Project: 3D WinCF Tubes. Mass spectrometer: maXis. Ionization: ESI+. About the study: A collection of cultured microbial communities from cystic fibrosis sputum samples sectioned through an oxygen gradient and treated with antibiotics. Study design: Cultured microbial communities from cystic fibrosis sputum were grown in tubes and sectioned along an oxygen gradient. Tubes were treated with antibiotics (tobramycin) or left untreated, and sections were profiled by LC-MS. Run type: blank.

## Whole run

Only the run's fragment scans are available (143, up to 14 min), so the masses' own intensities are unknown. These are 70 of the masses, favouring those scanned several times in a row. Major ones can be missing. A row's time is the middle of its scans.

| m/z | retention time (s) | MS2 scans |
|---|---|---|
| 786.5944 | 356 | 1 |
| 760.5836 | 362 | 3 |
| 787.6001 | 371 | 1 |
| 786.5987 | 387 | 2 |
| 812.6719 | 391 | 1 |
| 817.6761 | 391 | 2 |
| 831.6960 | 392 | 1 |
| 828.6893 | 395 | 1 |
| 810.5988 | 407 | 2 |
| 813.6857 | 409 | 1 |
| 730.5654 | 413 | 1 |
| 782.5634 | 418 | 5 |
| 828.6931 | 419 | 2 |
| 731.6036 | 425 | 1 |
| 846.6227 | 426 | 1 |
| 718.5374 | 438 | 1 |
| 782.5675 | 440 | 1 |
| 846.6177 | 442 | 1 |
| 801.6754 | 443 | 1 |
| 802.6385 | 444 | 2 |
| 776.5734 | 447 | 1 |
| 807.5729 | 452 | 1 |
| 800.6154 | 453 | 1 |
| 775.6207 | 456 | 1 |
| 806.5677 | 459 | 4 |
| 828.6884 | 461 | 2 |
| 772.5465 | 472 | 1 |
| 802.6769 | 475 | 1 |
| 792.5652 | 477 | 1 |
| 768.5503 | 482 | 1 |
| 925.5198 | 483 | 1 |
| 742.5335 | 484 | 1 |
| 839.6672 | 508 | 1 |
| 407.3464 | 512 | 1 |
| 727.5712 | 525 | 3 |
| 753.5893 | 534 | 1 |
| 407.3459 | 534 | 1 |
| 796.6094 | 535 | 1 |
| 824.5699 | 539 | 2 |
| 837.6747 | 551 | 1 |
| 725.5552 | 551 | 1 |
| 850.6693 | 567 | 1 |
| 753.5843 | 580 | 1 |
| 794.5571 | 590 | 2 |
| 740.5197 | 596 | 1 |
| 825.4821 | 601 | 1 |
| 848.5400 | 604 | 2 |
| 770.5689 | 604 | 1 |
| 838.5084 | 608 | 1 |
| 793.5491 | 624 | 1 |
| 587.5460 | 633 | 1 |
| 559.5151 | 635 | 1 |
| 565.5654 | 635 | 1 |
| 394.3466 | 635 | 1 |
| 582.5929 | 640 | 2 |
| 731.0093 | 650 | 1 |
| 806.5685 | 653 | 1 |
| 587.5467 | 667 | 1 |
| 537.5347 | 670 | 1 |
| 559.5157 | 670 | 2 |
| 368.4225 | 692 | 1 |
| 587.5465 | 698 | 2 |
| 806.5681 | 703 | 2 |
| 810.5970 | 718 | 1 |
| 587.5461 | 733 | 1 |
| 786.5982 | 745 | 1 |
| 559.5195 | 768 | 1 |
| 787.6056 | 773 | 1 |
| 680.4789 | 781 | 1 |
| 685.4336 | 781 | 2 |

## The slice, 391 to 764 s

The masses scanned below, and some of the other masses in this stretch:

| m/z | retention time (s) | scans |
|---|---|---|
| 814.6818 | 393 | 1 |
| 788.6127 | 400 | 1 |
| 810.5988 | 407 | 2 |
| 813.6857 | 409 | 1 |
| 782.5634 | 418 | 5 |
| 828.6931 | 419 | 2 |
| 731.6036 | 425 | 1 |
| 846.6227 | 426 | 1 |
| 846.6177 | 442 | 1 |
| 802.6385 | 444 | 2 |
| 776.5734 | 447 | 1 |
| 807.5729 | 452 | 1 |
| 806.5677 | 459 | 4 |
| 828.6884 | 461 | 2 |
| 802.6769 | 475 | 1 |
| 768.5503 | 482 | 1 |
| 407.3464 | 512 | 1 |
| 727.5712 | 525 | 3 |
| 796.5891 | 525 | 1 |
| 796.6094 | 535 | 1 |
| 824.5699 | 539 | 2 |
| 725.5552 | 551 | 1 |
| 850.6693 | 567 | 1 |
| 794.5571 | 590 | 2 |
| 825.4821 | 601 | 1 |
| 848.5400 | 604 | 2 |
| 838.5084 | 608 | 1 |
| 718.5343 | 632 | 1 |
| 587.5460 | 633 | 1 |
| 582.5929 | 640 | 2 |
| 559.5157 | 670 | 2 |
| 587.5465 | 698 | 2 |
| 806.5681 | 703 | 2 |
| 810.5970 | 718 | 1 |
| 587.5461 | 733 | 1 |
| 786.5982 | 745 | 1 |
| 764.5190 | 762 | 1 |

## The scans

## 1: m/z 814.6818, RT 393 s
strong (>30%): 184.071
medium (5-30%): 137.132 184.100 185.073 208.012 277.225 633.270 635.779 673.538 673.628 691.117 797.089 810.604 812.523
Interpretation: A weak lead: SM 42:2;O2, C47H93N2O6P, [M+H]+. What was isolated is the M+1 isotope of that ion. Confidence 0.57.

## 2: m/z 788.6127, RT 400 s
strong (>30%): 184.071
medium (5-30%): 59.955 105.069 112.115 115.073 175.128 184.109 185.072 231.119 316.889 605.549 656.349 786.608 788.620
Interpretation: The ion is C44H87NO8P+. Confidence 0.94. Class: Glycerophospholipids.
Fragment ions:
- 105.069: C8H9+
- 184.109: C6H19NO3P+
- 605.549: C39H73O4+
- 788.620: C44H87NO8P+ (precursor)

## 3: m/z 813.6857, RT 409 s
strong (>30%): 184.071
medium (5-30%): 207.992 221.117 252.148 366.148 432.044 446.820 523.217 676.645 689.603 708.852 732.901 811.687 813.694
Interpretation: Lipid: SM 42:2;O2 (C47H93N2O6P, [M+H]+).
Fragment ions:
- 221.117: C13H17O3+

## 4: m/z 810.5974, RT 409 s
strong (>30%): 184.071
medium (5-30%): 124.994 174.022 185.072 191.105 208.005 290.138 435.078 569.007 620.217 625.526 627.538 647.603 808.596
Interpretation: Lipid: PC 38:4 (C46H84NO8P, [M+H]+).
Fragment ions:
- 191.105: C12H15O2+
- 290.138: C16H20NO4+
- 627.538: C41H71O4+

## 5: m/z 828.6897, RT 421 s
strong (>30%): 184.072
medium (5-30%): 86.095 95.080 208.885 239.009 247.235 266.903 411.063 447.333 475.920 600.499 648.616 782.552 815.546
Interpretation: Tentative composition C48H95NO7P+. A better scan would help confirm this.

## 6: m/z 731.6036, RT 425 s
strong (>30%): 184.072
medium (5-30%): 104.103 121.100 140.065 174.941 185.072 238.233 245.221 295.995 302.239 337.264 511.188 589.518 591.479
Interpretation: Fragments are those of a sphingomyelin. Mass fits SM 36:1;O2, C41H83N2O6P, as [M+H]+.
Fragment ions:
- 121.100: C9H13+
- 245.221: C13H29N2O2+
- 591.479: C32H68N2O5P+

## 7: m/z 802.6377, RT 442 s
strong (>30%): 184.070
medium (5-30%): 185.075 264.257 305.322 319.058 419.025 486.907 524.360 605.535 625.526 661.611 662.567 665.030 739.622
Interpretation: Tentative composition C45H89NO8P+. A better scan would help confirm this.

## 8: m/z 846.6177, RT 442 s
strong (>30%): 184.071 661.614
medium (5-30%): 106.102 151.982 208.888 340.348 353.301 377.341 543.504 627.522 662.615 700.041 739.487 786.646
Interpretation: phosphatidylserine; PS 40:1; C46H88NO10P; [M+H]+.
Fragment ions:
- 151.982: C2H2NO7+
- 353.301: C22H41O3+
- 377.341: C25H45O2+
- 627.522: C37H71O7+
- 661.614: C43H81O4+
- 662.615: C39H85NO4P+

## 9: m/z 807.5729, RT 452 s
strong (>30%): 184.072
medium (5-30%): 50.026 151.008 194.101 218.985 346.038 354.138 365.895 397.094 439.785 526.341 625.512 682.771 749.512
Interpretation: A weak lead: PC 38:6, C46H80NO8P, [M+H]+. What was isolated is the M+1 isotope of that ion. Confidence 0.66.

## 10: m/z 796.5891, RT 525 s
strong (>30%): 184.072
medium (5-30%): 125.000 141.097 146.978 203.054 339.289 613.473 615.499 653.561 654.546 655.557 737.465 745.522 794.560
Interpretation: Tentative composition C45H83NO8P+.
Fragment ions:
- 125.000: C2H6O4P+
- 339.289: C21H39O3+
- 653.561: C40H78O4P+

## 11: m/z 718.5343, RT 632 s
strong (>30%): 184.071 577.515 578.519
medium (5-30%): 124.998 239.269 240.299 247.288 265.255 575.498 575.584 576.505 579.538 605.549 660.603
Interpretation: The ion is C39H77NO8P+. Confidence 0.96.
Fragment ions:
- 124.998: C2H6O4P+
- 575.498: C37H67O4+
- 576.505: C33H71NO4P+
- 577.515: C37H69O4+

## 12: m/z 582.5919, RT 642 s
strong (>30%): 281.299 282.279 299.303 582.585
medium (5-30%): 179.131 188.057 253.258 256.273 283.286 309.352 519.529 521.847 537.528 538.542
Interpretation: The ion is C36H76N3O2+. Another ion of the same compound would help confirm this. Confidence 0.92.
Fragment ions:
- 256.273: C15H34N3+
- 282.279: C18H36NO+
- 299.303: C18H39N2O+
- 309.352: C22H45+
- 582.585: C36H76N3O2+ (precursor)

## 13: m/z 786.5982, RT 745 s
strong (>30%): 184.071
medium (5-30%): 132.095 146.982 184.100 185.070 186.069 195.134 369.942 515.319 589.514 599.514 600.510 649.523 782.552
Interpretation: The ion is C44H85NO8P+. Confidence 0.92.
Fragment ions:
- 589.514: C38H69O4+
- 599.514: C36H72O4P+
- 600.510: C35H71NO4P+
- 649.523: C43H69O4+

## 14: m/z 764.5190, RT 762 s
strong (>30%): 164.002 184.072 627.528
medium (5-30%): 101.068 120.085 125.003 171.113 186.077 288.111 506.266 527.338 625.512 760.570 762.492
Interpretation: Tentative composition C43H75NO8P+. Confidence 0.74.
Fragment ions:
- 506.266: C27H41NO6P+

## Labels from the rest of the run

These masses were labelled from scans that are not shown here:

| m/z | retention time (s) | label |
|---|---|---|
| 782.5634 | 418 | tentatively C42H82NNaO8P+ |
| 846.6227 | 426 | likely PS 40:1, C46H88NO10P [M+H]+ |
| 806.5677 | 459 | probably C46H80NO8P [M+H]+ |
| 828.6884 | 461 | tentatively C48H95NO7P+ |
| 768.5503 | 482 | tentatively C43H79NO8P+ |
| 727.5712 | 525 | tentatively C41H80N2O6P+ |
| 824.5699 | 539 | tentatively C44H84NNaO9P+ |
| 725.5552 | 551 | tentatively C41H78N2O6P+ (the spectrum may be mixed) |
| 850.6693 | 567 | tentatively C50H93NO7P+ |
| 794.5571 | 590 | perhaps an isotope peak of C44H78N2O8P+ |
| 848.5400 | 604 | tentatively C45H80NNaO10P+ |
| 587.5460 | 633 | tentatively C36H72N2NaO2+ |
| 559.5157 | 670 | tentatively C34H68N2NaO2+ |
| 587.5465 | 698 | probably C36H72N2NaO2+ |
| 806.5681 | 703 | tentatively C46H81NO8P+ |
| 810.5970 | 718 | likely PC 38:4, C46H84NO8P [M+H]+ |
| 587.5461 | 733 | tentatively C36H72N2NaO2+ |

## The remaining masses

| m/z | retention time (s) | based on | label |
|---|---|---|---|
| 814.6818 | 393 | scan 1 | perhaps an isotope peak of C47H94N2O6P+ |
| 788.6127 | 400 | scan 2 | C44H87NO8P+ |
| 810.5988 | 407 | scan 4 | PC 38:4, C46H84NO8P [M+H]+ |
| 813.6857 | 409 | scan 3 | SM 42:2;O2, C47H93N2O6P [M+H]+ |
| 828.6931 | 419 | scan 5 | tentatively C48H95NO7P+ |
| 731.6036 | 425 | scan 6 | SM 36:1;O2, C41H83N2O6P [M+H]+ |
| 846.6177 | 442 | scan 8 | PS 40:1, C46H88NO10P [M+H]+ |
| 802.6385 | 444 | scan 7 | tentatively C45H89NO8P+ |
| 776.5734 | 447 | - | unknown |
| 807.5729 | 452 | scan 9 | perhaps an isotope peak of C46H81NO8P+ |
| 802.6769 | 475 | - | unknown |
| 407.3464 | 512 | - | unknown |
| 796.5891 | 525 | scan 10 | tentatively C45H83NO8P+ |
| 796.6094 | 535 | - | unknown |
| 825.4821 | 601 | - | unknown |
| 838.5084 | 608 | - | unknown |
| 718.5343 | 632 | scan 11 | C39H77NO8P+ |
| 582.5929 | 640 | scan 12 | probably C36H76N3O2+ |
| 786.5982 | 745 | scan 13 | C44H85NO8P+ |
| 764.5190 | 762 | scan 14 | tentatively C43H75NO8P+ |